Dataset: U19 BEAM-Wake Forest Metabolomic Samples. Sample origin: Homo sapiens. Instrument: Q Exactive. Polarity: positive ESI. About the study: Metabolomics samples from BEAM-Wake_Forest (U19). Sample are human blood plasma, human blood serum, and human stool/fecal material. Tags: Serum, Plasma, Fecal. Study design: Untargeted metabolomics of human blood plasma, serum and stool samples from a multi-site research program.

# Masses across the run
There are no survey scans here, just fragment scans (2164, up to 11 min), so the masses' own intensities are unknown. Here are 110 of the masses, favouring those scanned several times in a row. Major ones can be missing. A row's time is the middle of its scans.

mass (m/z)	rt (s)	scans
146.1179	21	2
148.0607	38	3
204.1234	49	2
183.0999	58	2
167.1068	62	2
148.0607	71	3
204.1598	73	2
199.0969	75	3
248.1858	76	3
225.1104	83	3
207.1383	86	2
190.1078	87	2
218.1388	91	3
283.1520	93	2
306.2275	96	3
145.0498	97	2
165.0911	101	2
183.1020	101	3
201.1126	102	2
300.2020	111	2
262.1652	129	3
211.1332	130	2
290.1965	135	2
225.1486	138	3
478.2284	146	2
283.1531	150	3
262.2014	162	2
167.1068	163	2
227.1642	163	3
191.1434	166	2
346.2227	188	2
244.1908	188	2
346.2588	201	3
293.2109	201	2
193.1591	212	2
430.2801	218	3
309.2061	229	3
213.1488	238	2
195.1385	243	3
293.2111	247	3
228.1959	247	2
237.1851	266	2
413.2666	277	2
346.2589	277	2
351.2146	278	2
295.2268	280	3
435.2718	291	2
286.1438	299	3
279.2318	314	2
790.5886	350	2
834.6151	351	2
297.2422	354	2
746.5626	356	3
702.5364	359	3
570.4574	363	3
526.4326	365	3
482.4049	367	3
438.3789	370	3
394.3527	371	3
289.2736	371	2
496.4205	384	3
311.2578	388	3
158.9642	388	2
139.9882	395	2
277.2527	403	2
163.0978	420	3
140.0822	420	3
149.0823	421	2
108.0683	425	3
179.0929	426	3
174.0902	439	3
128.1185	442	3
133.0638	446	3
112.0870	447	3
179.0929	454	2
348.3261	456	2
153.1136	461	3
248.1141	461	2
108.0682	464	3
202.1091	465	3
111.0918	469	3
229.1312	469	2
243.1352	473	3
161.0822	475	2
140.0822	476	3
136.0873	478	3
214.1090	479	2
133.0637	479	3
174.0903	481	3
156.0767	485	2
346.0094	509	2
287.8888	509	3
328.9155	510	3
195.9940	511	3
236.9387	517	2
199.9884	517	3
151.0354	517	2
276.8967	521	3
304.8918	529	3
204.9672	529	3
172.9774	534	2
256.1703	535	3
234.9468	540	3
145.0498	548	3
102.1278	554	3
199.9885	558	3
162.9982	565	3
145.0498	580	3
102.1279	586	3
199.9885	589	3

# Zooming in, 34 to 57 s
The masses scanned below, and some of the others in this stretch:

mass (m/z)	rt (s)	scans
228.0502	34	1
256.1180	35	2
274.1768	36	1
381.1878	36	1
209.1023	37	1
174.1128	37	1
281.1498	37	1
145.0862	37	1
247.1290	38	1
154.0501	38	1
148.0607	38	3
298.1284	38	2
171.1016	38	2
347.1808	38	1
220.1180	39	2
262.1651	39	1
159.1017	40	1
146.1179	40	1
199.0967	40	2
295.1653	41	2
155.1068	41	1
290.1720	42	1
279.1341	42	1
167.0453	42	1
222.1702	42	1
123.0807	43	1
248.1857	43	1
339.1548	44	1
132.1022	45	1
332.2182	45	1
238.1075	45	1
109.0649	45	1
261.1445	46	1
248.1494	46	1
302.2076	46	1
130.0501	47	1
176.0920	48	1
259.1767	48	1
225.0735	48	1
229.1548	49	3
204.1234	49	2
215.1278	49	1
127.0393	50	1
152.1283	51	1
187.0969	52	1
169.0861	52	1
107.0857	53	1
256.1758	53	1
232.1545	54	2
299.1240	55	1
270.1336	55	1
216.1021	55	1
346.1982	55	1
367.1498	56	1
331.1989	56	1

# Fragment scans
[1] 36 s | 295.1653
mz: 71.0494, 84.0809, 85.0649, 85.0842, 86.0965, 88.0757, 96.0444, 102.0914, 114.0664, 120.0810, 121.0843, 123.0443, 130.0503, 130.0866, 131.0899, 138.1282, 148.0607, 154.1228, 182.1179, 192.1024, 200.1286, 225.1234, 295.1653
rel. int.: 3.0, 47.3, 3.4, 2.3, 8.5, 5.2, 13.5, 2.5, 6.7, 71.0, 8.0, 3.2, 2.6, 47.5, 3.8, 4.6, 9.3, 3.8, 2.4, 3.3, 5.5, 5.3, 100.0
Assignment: Composition C15H23N2O4+; not identified further. Likely class: Carboxylic acids and derivatives.
Fragment ions:
- m/z 295.1653 precursor
- m/z 225.1234 C11H17N2O3+ loss of C4H6O
- m/z 200.1286 C10H18NO3+ loss of C5H5NO
- m/z 192.1024 C11H14NO2+
- m/z 154.1228 C9H16NO+
- m/z 148.0607 C5H10NO4+
- m/z 138.1282 C9H16N+
- m/z 130.0866 C6H12NO2+
- m/z 123.0443 C7H7O2+
- m/z 120.0810 C8H10N+
- m/z 96.0444 C5H6NO+
- m/z 88.0757 C4H10NO+
- m/z 86.0965 C5H12N+
- m/z 85.0649 C5H9O+
- m/z 84.0809 C5H10N+
- m/z 71.0494 C4H7O+

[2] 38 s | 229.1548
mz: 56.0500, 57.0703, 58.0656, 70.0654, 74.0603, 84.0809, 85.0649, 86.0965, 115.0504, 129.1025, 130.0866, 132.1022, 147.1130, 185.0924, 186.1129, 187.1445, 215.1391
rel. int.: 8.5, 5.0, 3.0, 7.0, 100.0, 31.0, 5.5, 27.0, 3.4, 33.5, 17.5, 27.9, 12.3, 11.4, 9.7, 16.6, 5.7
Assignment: Composition C11H21N2O3+; not identified further.
Fragment ions:
- m/z 215.1391 C10H19N2O3+ loss of CH2
- m/z 187.1445 C9H19N2O2+ loss of C2H2O
- m/z 186.1129 C9H16NO3+ loss of C2H5N
- m/z 185.0924 C8H13N2O3+ loss of C3H8
- m/z 147.1130 C6H15N2O2+ loss of C5H6O
- m/z 132.1022 C6H14NO2+ loss of C5H7NO
- m/z 130.0866 C6H12NO2+ loss of C5H9NO
- m/z 129.1025 C6H13N2O+
- m/z 86.0965 C5H12N+
- m/z 85.0649 C5H9O+
- m/z 84.0809 C5H10N+
- m/z 74.0603 C3H8NO+
- m/z 70.0654 C4H8N+
- m/z 57.0703 C4H9+
- m/z 56.0500 C3H6N+

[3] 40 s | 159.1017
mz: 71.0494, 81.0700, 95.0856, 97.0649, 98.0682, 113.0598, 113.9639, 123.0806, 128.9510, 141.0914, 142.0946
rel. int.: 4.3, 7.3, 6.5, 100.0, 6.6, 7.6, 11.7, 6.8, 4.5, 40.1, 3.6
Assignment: Composition C8H15O3+; not identified further.
Fragment ions:
- m/z 141.0914 C8H13O2+ loss of H2O
- m/z 123.0806 C8H11O+ loss of 2 H2O
- m/z 113.0598 C6H9O2+ loss of C2H6O
- m/z 97.0649 C6H9O+ loss of C2H6O2
- m/z 95.0856 C7H11+ loss of CH2O2 + H2O
- m/z 81.0700 C6H9+ loss of C2H6O3
- m/z 71.0494 C4H7O+ loss of C4H8O2

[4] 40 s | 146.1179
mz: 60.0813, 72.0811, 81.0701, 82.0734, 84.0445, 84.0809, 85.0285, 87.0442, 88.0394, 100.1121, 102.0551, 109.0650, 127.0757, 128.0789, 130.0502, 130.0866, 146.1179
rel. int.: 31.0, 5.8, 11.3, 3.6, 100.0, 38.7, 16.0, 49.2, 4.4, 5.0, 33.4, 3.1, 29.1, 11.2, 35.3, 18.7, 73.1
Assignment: Composition C7H16NO2+; not identified further.
Fragment ions:
- m/z 146.1179 precursor
- m/z 130.0866 C6H12NO2+ loss of CH4
- m/z 102.0551 C4H8NO2+ loss of C3H8
- m/z 100.1121 C6H14N+ loss of CH2O2
- m/z 88.0394 C3H6NO2+ loss of C4H10
- m/z 87.0442 C4H7O2+ loss of C3H9N
- m/z 84.0809 C5H10N+ loss of C2H6O2
- m/z 84.0445 C4H6NO+
- m/z 81.0701 C6H9+
- m/z 72.0811 C4H10N+ loss of C3H6O2
- m/z 60.0813 C3H10N+ loss of C4H6O2

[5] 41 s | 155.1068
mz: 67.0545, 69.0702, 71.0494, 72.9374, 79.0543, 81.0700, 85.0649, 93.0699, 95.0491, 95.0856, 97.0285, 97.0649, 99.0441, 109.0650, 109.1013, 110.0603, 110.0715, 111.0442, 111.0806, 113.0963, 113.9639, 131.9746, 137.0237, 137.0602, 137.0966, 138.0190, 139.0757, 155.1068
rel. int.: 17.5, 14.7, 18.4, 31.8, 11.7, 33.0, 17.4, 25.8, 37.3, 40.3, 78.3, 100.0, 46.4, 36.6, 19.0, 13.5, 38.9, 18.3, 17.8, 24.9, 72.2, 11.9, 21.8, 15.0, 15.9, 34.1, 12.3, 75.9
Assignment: Ion C9H15O2+, likely [M+H]+ of C9H14O2; structure open.
Fragment ions:
- m/z 155.1068 precursor
- m/z 139.0757 C8H11O2+ loss of CH4
- m/z 137.0966 C9H13O+ loss of H2O
- m/z 113.0963 C7H13O+ loss of C2H2O
- m/z 111.0806 C7H11O+ loss of C2H4O
- m/z 111.0442 C6H7O2+ loss of C3H8
- m/z 109.1013 C8H13+ loss of CH2O2
- m/z 109.0650 C7H9O+ loss of C2H6O
- m/z 99.0441 C5H7O2+ loss of C4H8
- m/z 97.0649 C6H9O+ loss of C3H6O
- m/z 97.0285 C5H5O2+ loss of C4H10
- m/z 95.0856 C7H11+ loss of C2H4O2
- m/z 95.0491 C6H7O+ loss of C3H8O
- m/z 93.0699 C7H9+ loss of C2H6O2
- m/z 85.0649 C5H9O+ loss of C4H6O
- m/z 81.0700 C6H9+ loss of C3H6O2
- m/z 79.0543 C6H7+ loss of C3H8O2
- m/z 71.0494 C4H7O+ loss of C5H8O
- m/z 69.0702 C5H9+ loss of C4H6O2
- m/z 67.0545 C5H7+ loss of C4H8O2

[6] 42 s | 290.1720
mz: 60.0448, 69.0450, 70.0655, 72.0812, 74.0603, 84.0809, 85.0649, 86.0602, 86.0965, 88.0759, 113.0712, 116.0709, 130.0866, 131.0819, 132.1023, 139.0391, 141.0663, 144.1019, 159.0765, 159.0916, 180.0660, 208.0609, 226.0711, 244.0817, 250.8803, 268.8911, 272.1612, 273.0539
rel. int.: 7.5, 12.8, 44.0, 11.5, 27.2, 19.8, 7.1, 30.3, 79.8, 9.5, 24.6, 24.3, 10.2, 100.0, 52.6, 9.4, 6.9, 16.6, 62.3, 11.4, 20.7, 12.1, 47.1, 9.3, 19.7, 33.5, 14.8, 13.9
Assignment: Ion C12H24N3O5+, likely [M+H]+ of C12H23N3O5; structure open.
Fragment ions:
- m/z 272.1612 C12H22N3O4+ loss of H2O
- m/z 180.0660 C9H10NO3+
- m/z 159.0916 C10H11N2+
- m/z 159.0765 C6H11N2O3+
- m/z 144.1019 C7H14NO2+
- m/z 141.0663 C6H9N2O2+
- m/z 139.0391 C7H7O3+
- m/z 132.1023 C6H14NO2+
- m/z 131.0819 C5H11N2O2+
- m/z 130.0866 C6H12NO2+
- m/z 116.0709 C5H10NO2+
- m/z 113.0712 C5H9N2O+
- m/z 88.0759 C4H10NO+
- m/z 86.0965 C5H12N+
- m/z 86.0602 C4H8NO+
- m/z 85.0649 C5H9O+
- m/z 84.0809 C5H10N+
- m/z 74.0603 C3H8NO+
- m/z 72.0812 C4H10N+
- m/z 70.0655 C4H8N+
- m/z 69.0450 C3H5N2+
- m/z 60.0448 C2H6NO+

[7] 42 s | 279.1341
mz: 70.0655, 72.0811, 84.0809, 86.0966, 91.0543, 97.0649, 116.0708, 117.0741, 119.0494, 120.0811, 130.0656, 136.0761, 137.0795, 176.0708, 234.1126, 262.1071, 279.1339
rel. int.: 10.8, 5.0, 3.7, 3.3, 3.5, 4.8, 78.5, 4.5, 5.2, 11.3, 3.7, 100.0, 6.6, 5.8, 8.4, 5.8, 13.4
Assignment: tyrosyl-proline, C14H18N2O4, [M+H]+, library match (level 2). SMILES NC(Cc1ccc(O)cc1)C(=O)N1CCCC1C(=O)O.
Fragment ions:
- m/z 279.1339 precursor
- m/z 262.1071 C14H16NO4+ loss of NH3
- m/z 234.1126 C13H16NO3+ loss of CH3NO
- m/z 176.0708 C10H10NO2+
- m/z 136.0761 C8H10NO+ tyrosine immonium
- m/z 130.0656 C9H8N+
- m/z 120.0811 C8H10N+ phenylalanine immonium
- m/z 119.0494 C8H7O+
- m/z 116.0708 C5H10NO2+
- m/z 91.0543 C7H7+ benzyl/tropylium
- m/z 86.0966 C5H12N+
- m/z 84.0809 C5H10N+
- m/z 72.0811 C4H10N+
- m/z 70.0655 C4H8N+ pyrrolinium (proline/pyrrolidine immonium)

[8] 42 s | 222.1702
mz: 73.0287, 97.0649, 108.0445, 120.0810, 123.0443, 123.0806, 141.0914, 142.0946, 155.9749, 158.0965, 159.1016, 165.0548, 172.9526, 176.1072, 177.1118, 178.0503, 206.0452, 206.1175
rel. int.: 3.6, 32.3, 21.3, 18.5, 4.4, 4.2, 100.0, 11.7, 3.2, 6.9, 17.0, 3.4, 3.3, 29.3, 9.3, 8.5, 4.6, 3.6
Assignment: Ion C10H24NO4+, likely [M+NH4]+ of C10H20O4; structure open.
Fragment ions:
- m/z 159.1016 C8H15O3+
- m/z 141.0914 C8H13O2+
- m/z 123.0806 C8H11O+
- m/z 97.0649 C6H9O+

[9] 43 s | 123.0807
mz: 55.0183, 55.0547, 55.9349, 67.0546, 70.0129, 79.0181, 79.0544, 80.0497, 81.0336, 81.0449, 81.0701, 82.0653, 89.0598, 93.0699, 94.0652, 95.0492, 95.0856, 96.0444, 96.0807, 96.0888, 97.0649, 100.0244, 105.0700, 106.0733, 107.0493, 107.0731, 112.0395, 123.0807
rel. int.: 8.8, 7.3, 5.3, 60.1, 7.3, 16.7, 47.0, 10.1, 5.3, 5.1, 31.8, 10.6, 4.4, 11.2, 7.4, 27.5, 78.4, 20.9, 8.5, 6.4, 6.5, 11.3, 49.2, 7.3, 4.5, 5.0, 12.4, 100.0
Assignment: Composition C8H11O+; not identified further.
Fragment ions:
- m/z 123.0807 precursor
- m/z 107.0493 C7H7O+ loss of CH4
- m/z 105.0700 C8H9+ loss of H2O
- m/z 97.0649 C6H9O+ loss of C2H2
- m/z 95.0856 C7H11+ loss of CO
- m/z 95.0492 C6H7O+ loss of C2H4
- m/z 93.0699 C7H9+ loss of CH2O
- m/z 81.0701 C6H9+ loss of C2H2O
- m/z 81.0336 C5H5O+ loss of C3H6
- m/z 79.0544 C6H7+ loss of C2H4O
- m/z 79.0181 C5H3O+ loss of C3H8
- m/z 67.0546 C5H7+ loss of C3H4O
- m/z 55.0547 C4H7+ loss of C4H4O
- m/z 55.0183 C3H3O+ loss of C5H8

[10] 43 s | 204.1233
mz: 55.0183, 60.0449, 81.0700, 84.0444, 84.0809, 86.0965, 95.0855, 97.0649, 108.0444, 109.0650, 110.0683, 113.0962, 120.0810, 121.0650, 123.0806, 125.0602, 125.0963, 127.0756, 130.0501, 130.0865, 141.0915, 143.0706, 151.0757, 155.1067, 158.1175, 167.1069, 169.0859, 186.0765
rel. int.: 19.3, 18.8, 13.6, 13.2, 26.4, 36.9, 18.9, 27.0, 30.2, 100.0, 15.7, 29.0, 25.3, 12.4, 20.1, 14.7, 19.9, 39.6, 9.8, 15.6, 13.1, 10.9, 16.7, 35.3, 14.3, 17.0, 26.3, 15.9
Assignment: Composition C9H18NO4+; not identified further.
Fragment ions:
- m/z 169.0859 C9H13O3+ loss of H2O + NH3
- m/z 158.1175 C8H16NO2+ loss of CH2O2
- m/z 151.0757 C9H11O2+ loss of 2 H2O + NH3
- m/z 143.0706 C7H11O3+ loss of C2H7NO
- m/z 141.0915 C8H13O2+ loss of CH5NO2
- m/z 130.0865 C6H12NO2+ loss of C3H6O2
- m/z 130.0501 C5H8NO3+ loss of C4H10O
- m/z 127.0756 C7H11O2+ loss of C2H7NO2
- m/z 125.0963 C8H13O+ loss of CH5NO3
- m/z 125.0602 C7H9O2+
- m/z 123.0806 C8H11O+
- m/z 121.0650 C8H9O+
- m/z 120.0810 C8H10N+
- m/z 113.0962 C7H13O+ loss of C2H5NO3
- m/z 109.0650 C7H9O+
- m/z 108.0444 C6H6NO+
- m/z 97.0649 C6H9O+
- m/z 95.0855 C7H11+
- m/z 86.0965 C5H12N+
- m/z 84.0809 C5H10N+
- m/z 84.0444 C4H6NO+
- m/z 81.0700 C6H9+
- m/z 60.0449 C2H6NO+
- m/z 55.0183 C3H3O+

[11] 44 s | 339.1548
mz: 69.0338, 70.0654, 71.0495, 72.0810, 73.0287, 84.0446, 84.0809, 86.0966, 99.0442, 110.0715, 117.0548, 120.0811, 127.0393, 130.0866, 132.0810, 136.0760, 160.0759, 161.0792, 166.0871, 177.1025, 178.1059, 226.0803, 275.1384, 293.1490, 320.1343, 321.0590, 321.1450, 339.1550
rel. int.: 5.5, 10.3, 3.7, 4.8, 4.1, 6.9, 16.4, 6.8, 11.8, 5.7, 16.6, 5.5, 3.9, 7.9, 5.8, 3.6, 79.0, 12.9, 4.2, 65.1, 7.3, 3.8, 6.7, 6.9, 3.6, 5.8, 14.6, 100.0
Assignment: Ion C16H23N2O6+, likely [M+H]+ of C16H22N2O6; structure open.
Fragment ions:
- m/z 339.1550 precursor
- m/z 321.1450 C16H21N2O5+ loss of H2O
- m/z 293.1490 C15H21N2O4+ loss of CH2O2
- m/z 177.1025 C10H13N2O+
- m/z 166.0871 C9H12NO2+
- m/z 160.0759 C10H10NO+
- m/z 136.0760 C8H10NO+
- m/z 132.0810 C9H10N+
- m/z 130.0866 C6H12NO2+
- m/z 127.0393 C6H7O3+
- m/z 120.0811 C8H10N+
- m/z 117.0548 C5H9O3+
- m/z 99.0442 C5H7O2+
- m/z 86.0966 C5H12N+
- m/z 84.0809 C5H10N+
- m/z 84.0446 C4H6NO+
- m/z 73.0287 C3H5O2+
- m/z 72.0810 C4H10N+
- m/z 71.0495 C4H7O+
- m/z 70.0654 C4H8N+
- m/z 69.0338 C4H5O+

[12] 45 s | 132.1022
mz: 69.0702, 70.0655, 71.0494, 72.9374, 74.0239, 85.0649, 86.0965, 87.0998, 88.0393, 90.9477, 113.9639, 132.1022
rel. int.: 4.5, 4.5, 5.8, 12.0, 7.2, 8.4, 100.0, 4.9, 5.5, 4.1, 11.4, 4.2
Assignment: Ion C6H14NO2+, likely [M+H]+ of C6H13NO2; structure open. Likely class: Carboxylic acids and derivatives.
Structure candidates for C6H13NO2 [M+H]+, most likely first:
- Leucine, CC(C)CC(N)C(=O)O (0.11)
- Isoleucine, CCC(C)C(N)C(=O)O (0.11)
- Norleucine, CCCCC(N)C(=O)O (0.05)
- none of these (0.73)
Fragment ions:
- m/z 132.1022 precursor
- m/z 88.0393 C3H6NO2+ loss of C3H8
- m/z 86.0965 C5H12N+ loss of CH2O2
- m/z 85.0649 C5H9O+ loss of CH5NO
- m/z 74.0239 C2H4NO2+ loss of C4H10
- m/z 71.0494 C4H7O+ loss of C2H7NO
- m/z 70.0655 C4H8N+ loss of C2H6O2
- m/z 69.0702 C5H9+ loss of CH5NO2

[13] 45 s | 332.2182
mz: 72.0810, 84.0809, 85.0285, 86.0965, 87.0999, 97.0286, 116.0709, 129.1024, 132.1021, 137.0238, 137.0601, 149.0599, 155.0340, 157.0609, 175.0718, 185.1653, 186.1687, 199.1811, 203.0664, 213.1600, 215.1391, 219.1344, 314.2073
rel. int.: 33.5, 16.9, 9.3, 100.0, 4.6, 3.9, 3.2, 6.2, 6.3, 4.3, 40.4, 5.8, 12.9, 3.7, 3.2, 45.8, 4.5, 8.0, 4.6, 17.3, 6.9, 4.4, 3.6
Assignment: Ion C15H30N3O5+, likely [M+H]+ of C15H29N3O5; structure open.
Structure candidates for C15H29N3O5 [M+H]+, most likely first:
- Leu-Val-Thr, CC(C)CC(N)C(=O)NC(C(=O)NC(C(=O)O)C(C)O)C(C)C (0.09)
- Ile-Val-Thr, CCC(C)C(N)C(=O)NC(C(=O)NC(C(=O)O)C(C)O)C(C)C (0.03)
- none of these (0.88)
Fragment ions:
- m/z 219.1344 C9H19N2O4+
- m/z 215.1391 C10H19N2O3+
- m/z 213.1600 C11H21N2O2+
- m/z 203.0664 C7H11N2O5+
- m/z 199.1811 C11H23N2O+
- m/z 185.1653 C10H21N2O+
- m/z 155.0340 C7H7O4+
- m/z 149.0599 C9H9O2+
- m/z 137.0601 C8H9O2+
- m/z 137.0238 C7H5O3+
- m/z 132.1021 C6H14NO2+
- m/z 129.1024 C6H13N2O+
- m/z 86.0965 C5H12N+
- m/z 85.0285 C4H5O2+
- m/z 84.0809 C5H10N+
- m/z 72.0810 C4H10N+

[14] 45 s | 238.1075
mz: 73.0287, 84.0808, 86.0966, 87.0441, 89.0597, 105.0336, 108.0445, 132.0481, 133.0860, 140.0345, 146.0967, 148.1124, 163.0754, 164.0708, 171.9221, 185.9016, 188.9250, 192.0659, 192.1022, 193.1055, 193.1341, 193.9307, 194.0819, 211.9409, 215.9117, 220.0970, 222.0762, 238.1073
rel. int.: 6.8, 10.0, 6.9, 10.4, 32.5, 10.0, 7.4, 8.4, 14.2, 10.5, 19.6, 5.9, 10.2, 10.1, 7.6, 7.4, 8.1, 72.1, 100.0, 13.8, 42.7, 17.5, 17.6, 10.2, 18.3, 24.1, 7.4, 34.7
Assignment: Ion C12H16NO4+, likely [M+H]+ of C12H15NO4; structure open.
Fragment ions:
- m/z 238.1073 precursor
- m/z 222.0762 C11H12NO4+ loss of CH4
- m/z 220.0970 C12H14NO3+ loss of H2O
- m/z 194.0819 C10H12NO3+ loss of C2H4O
- m/z 192.1022 C11H14NO2+ loss of CH2O2
- m/z 192.0659 C10H10NO3+ loss of C2H6O
- m/z 164.0708 C9H10NO2+ loss of C3H6O2
- m/z 163.0754 C10H11O2+ loss of C2H5NO2
- m/z 148.1124 C10H14N+ loss of C2H2O4
- m/z 146.0967 C10H12N+ loss of C2H4O4
- m/z 140.0345 C6H6NO3+ loss of C6H10O
- m/z 133.0860 C6H13O3+
- m/z 108.0445 C6H6NO+
- m/z 105.0336 C7H5O+
- m/z 89.0597 C4H9O2+
- m/z 87.0441 C4H7O2+
- m/z 86.0966 C5H12N+
- m/z 84.0808 C5H10N+
- m/z 73.0287 C3H5O2+

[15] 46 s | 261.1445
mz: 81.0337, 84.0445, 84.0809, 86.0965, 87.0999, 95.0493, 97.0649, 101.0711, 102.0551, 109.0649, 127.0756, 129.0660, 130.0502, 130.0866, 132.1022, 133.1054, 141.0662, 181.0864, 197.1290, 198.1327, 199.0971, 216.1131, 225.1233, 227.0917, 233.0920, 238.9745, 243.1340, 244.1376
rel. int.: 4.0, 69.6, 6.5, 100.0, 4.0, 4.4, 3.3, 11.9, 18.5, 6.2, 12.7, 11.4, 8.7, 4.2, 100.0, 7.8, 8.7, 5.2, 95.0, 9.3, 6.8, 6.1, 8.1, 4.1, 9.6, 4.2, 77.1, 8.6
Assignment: Ion C11H21N2O5+, likely [M+H]+ of C11H20N2O5; structure open.
Structure candidates for C11H20N2O5 [M+H]+, most likely first:
- glutamylisoleucine, CCC(C)C(NC(=O)C(N)CCC(=O)O)C(=O)O (0.43)
- Glu-Leu, CC(C)CC(NC(=O)C(N)CCC(=O)O)C(=O)O (0.03)
- gamma-Glu-Ile, CCC(C)C(NC(=O)CCC(N)C(=O)O)C(=O)O (0.03)
- none of these (0.51)
Fragment ions:
- m/z 243.1340 C11H19N2O4+ loss of H2O
- m/z 225.1233 C11H17N2O3+ loss of 2 H2O
- m/z 199.0971 C10H15O4+ loss of CH6N2O
- m/z 197.1290 C10H17N2O2+ loss of CH2O2 + H2O
- m/z 181.0864 C10H13O3+
- m/z 141.0662 C6H9N2O2+
- m/z 132.1022 C6H14NO2+
- m/z 130.0866 C6H12NO2+
- m/z 130.0502 C5H8NO3+
- m/z 129.0660 C5H9N2O2+
- m/z 127.0756 C7H11O2+
- m/z 109.0649 C7H9O+
- m/z 102.0551 C4H8NO2+
- m/z 101.0711 C4H9N2O+
- m/z 95.0493 C6H7O+
- m/z 86.0965 C5H12N+
- m/z 84.0809 C5H10N+
- m/z 84.0445 C4H6NO+

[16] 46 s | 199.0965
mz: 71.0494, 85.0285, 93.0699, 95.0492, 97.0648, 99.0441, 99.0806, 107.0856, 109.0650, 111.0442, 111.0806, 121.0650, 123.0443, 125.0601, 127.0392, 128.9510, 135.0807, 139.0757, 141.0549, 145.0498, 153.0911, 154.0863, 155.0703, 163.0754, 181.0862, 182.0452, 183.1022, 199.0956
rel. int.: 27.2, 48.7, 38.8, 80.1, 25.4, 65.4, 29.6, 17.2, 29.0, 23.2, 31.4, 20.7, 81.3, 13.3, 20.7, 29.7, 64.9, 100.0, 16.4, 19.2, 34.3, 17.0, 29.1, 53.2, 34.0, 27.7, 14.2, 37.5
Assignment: Level 4: C10H15O4+.
Fragment ions:
- m/z 199.0956 precursor
- m/z 181.0862 C10H13O3+ loss of H2O
- m/z 163.0754 C10H11O2+ loss of 2 H2O
- m/z 155.0703 C8H11O3+ loss of C2H4O
- m/z 153.0911 C9H13O2+ loss of CH2O2
- m/z 145.0498 C6H9O4+ loss of C4H6
- m/z 141.0549 C7H9O3+ loss of C3H6O
- m/z 139.0757 C8H11O2+ loss of C2H4O2
- m/z 135.0807 C9H11O+ loss of CH2O2 + H2O
- m/z 127.0392 C6H7O3+ loss of C4H8O
- m/z 125.0601 C7H9O2+ loss of C3H6O2
- m/z 123.0443 C7H7O2+ loss of C3H8O2
- m/z 121.0650 C8H9O+ loss of C2H6O3
- m/z 111.0806 C7H11O+ loss of C3H4O3
- m/z 111.0442 C6H7O2+ loss of C4H8O2
- m/z 109.0650 C7H9O+ loss of C3H6O3
- m/z 107.0856 C8H11+ loss of C2H4O4
- m/z 99.0806 C6H11O+
- m/z 99.0441 C5H7O2+
- m/z 97.0648 C6H9O+
- m/z 95.0492 C6H7O+
- m/z 93.0699 C7H9+
- m/z 85.0285 C4H5O2+
- m/z 71.0494 C4H7O+

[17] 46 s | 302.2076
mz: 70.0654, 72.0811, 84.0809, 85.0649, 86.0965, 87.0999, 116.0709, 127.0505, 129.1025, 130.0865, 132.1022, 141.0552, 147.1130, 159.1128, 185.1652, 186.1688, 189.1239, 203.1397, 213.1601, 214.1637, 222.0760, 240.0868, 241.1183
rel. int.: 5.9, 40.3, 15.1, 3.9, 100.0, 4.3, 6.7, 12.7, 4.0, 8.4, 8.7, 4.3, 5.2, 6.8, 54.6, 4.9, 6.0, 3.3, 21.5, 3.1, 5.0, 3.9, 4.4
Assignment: Ion C14H28N3O4+, likely [M+H]+ of C14H27N3O4; structure open. Likely class: Polypeptides.
Structure candidates for C14H27N3O4 [M+H]+, most likely first:
- Ile-Val-Ala, CCC(C)C(N)C(=O)NC(C(=O)NC(C)C(=O)O)C(C)C (0.06)
- Val-Ile-Ala, CCC(C)C(NC(=O)C(N)C(C)C)C(=O)NC(C)C(=O)O (0.04)
- none of these (0.90)
Fragment ions:
- m/z 213.1601 C11H21N2O2+ loss of C3H7NO2
- m/z 189.1239 C8H17N2O3+
- m/z 185.1652 C10H21N2O+
- m/z 159.1128 C7H15N2O2+
- m/z 147.1130 C6H15N2O2+
- m/z 141.0552 C7H9O3+
- m/z 132.1022 C6H14NO2+
- m/z 130.0865 C6H12NO2+
- m/z 127.0505 C5H7N2O2+
- m/z 116.0709 C5H10NO2+
- m/z 86.0965 C5H12N+
- m/z 84.0809 C5H10N+
- m/z 72.0811 C4H10N+
- m/z 70.0654 C4H8N+

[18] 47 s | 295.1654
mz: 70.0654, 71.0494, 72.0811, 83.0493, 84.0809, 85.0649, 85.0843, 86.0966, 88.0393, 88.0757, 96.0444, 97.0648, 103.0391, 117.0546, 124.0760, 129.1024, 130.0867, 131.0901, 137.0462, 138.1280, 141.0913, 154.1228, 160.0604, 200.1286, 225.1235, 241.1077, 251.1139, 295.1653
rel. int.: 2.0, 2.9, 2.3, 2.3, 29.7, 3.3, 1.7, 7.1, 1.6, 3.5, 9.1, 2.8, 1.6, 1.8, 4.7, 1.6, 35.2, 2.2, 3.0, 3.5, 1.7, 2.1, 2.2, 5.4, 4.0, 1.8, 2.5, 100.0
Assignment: Composition C15H23N2O4+; not identified further. Likely class: Carboxylic acids and derivatives.
Fragment ions:
- m/z 295.1653 precursor
- m/z 225.1235 C11H17N2O3+ loss of C4H6O
- m/z 200.1286 C10H18NO3+ loss of C5H5NO
- m/z 160.0604 C6H10NO4+
- m/z 154.1228 C9H16NO+
- m/z 141.0913 C8H13O2+
- m/z 138.1280 C9H16N+
- m/z 130.0867 C6H12NO2+
- m/z 129.1024 C6H13N2O+
- m/z 124.0760 C7H10NO+
- m/z 117.0546 C5H9O3+
- m/z 103.0391 C4H7O3+
- m/z 97.0648 C6H9O+
- m/z 96.0444 C5H6NO+
- m/z 88.0757 C4H10NO+
- m/z 88.0393 C3H6NO2+
- m/z 86.0966 C5H12N+
- m/z 85.0649 C5H9O+
- m/z 84.0809 C5H10N+
- m/z 83.0493 C5H7O+
- m/z 72.0811 C4H10N+
- m/z 71.0494 C4H7O+
- m/z 70.0654 C4H8N+

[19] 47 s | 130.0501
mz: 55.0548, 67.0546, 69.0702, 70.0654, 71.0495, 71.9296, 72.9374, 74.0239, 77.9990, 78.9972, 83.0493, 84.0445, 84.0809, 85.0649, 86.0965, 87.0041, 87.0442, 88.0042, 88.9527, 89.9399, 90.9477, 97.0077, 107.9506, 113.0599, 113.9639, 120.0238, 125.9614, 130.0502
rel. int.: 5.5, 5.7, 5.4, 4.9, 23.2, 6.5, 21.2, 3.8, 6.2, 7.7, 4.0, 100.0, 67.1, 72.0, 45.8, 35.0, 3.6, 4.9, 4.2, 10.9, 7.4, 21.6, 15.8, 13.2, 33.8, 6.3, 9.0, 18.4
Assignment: Ion C5H8NO3+, likely [M+H]+ of C5H7NO3; structure open. Some main peaks are unassigned, so the spectrum may be mixed.

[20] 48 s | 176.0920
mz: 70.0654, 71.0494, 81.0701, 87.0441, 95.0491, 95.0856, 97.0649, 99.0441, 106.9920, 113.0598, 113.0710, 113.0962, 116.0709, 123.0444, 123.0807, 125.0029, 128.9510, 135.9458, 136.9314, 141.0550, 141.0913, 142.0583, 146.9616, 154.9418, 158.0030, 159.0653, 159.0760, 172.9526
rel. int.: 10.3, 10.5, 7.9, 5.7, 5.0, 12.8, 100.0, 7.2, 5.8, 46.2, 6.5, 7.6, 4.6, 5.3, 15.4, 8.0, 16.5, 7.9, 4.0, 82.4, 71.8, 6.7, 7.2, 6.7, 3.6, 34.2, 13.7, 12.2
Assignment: Composition C7H14NO4+; not identified further.
Fragment ions:
- m/z 159.0653 C7H11O4+ loss of NH3
- m/z 141.0550 C7H9O3+ loss of H2O + NH3
- m/z 123.0444 C7H7O2+ loss of 2 H2O + NH3
- m/z 113.0598 C6H9O2+ loss of CH5NO2
- m/z 99.0441 C5H7O2+ loss of C2H7NO2
- m/z 97.0649 C6H9O+ loss of CH5NO3
- m/z 95.0491 C6H7O+
- m/z 87.0441 C4H7O2+ loss of C3H7NO2
- m/z 81.0701 C6H9+ loss of CH5NO4
- m/z 71.0494 C4H7O+

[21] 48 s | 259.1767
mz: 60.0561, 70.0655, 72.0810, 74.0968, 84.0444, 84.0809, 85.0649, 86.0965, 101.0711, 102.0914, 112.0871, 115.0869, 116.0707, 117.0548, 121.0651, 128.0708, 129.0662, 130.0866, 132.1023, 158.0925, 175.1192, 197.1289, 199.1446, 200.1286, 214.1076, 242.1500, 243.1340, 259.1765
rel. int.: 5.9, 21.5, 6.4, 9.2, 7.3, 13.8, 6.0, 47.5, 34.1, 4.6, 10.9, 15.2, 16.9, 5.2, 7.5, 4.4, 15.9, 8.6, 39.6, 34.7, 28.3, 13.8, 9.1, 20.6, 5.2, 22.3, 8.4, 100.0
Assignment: Ion C11H23N4O3+, likely [M+H]+ of C11H22N4O3; structure open.
Fragment ions:
- m/z 259.1765 precursor
- m/z 242.1500 C11H20N3O3+ loss of NH3
- m/z 200.1286 C10H18NO3+ loss of CH5N3
- m/z 199.1446 C10H19N2O2+ loss of CH4N2O
- m/z 197.1289 C10H17N2O2+ loss of CH6N2O
- m/z 175.1192 C6H15N4O2+ loss of C5H8O
- m/z 158.0925 C6H12N3O2+
- m/z 132.1023 C6H14NO2+
- m/z 130.0866 C6H12NO2+
- m/z 129.0662 C5H9N2O2+
- m/z 128.0708 C6H10NO2+
- m/z 121.0651 C8H9O+
- m/z 117.0548 C5H9O3+
- m/z 116.0707 C5H10NO2+
- m/z 115.0869 C5H11N2O+
- m/z 112.0871 C5H10N3+
- m/z 102.0914 C5H12NO+
- m/z 101.0711 C4H9N2O+
- m/z 86.0965 C5H12N+
- m/z 85.0649 C5H9O+
- m/z 84.0809 C5H10N+
- m/z 84.0444 C4H6NO+
- m/z 74.0968 C4H12N+
- m/z 72.0810 C4H10N+
- m/z 70.0655 C4H8N+

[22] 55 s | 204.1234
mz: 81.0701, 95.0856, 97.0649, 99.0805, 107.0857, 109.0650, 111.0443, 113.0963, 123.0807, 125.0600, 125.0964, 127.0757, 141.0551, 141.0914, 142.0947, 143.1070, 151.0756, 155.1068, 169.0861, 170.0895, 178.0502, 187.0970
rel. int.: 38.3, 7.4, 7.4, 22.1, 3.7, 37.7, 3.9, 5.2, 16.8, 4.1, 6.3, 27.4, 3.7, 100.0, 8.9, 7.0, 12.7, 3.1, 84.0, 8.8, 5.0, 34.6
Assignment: Ion C9H18NO4+, likely [M+NH4]+ of C9H14O4; structure open.
Fragment ions:
- m/z 187.0970 C9H15O4+ loss of NH3
- m/z 169.0861 C9H13O3+ loss of H2O + NH3
- m/z 151.0756 C9H11O2+ loss of 2 H2O + NH3
- m/z 143.1070 C8H15O2+ loss of CH3NO2
- m/z 141.0914 C8H13O2+ loss of CH5NO2
- m/z 127.0757 C7H11O2+ loss of C2H7NO2
- m/z 125.0964 C8H13O+ loss of CH5NO3
- m/z 125.0600 C7H9O2+
- m/z 123.0807 C8H11O+
- m/z 113.0963 C7H13O+ loss of C2H5NO3
- m/z 109.0650 C7H9O+
- m/z 99.0805 C6H11O+
- m/z 97.0649 C6H9O+
- m/z 95.0856 C7H11+
- m/z 81.0701 C6H9+

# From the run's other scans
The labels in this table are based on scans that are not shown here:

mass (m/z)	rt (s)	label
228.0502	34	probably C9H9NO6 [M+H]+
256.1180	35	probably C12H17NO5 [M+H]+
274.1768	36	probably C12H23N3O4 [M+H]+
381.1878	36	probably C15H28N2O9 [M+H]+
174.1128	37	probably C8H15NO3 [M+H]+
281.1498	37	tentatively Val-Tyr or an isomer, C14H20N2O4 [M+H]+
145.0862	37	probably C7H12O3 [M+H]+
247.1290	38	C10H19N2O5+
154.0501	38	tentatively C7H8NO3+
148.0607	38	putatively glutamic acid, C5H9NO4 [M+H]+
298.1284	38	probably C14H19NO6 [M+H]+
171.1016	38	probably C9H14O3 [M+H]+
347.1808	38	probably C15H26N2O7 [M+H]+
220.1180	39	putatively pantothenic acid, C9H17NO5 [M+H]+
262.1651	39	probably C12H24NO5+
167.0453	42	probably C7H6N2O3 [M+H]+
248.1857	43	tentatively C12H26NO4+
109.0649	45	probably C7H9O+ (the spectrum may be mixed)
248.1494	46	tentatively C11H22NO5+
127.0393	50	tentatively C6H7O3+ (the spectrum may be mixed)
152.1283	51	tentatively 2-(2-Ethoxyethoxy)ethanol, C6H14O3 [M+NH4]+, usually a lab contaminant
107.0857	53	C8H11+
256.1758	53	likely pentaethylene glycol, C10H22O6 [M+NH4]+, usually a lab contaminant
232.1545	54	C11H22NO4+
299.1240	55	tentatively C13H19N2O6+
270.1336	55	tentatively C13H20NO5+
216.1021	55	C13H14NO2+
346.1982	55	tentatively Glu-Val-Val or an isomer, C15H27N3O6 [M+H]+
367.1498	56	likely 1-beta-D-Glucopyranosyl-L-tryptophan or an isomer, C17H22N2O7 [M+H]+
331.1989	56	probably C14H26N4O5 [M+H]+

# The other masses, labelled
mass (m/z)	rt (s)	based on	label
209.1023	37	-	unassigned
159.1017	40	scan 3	C8H15O3+
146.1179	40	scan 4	C7H16NO2+
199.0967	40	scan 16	C10H15O4+
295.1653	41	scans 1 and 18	C15H23N2O4+
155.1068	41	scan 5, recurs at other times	probably C9H14O2 [M+H]+ (perhaps background, or a peak's tail)
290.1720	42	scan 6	probably C12H23N3O5 [M+H]+
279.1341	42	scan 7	putatively tyrosyl-proline, C14H18N2O4 [M+H]+
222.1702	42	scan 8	probably C10H20O4 [M+NH4]+
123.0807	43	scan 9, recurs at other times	C8H11O+ (perhaps background, or a peak's tail)
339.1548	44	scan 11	probably C16H22N2O6 [M+H]+
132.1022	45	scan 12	probably C6H13NO2 [M+H]+
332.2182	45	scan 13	probably C15H29N3O5 [M+H]+
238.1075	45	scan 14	probably C12H15NO4 [M+H]+
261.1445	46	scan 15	probably C11H20N2O5 [M+H]+
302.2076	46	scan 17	probably C14H27N3O4 [M+H]+
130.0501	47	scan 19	probably C5H7NO3 [M+H]+ (the spectrum may be mixed)
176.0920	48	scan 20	C7H14NO4+
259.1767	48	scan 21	probably C11H22N4O3 [M+H]+
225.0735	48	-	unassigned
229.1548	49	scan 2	C11H21N2O3+
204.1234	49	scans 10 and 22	probably C9H14O4 [M+NH4]+
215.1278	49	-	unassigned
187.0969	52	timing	probably [M+H]+ of the molecule that gives 204.1234 (C9H14O4)
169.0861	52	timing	probably [M+H-H2O]+ of the molecule that gives 204.1234 (C9H14O4)

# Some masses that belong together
- At 49 s, 3 masses probably come from one molecule, C9H14O4: 204.1234 [M+NH4]+, 187.0969 [M+H]+ and 169.0861 [M+H-H2O]+.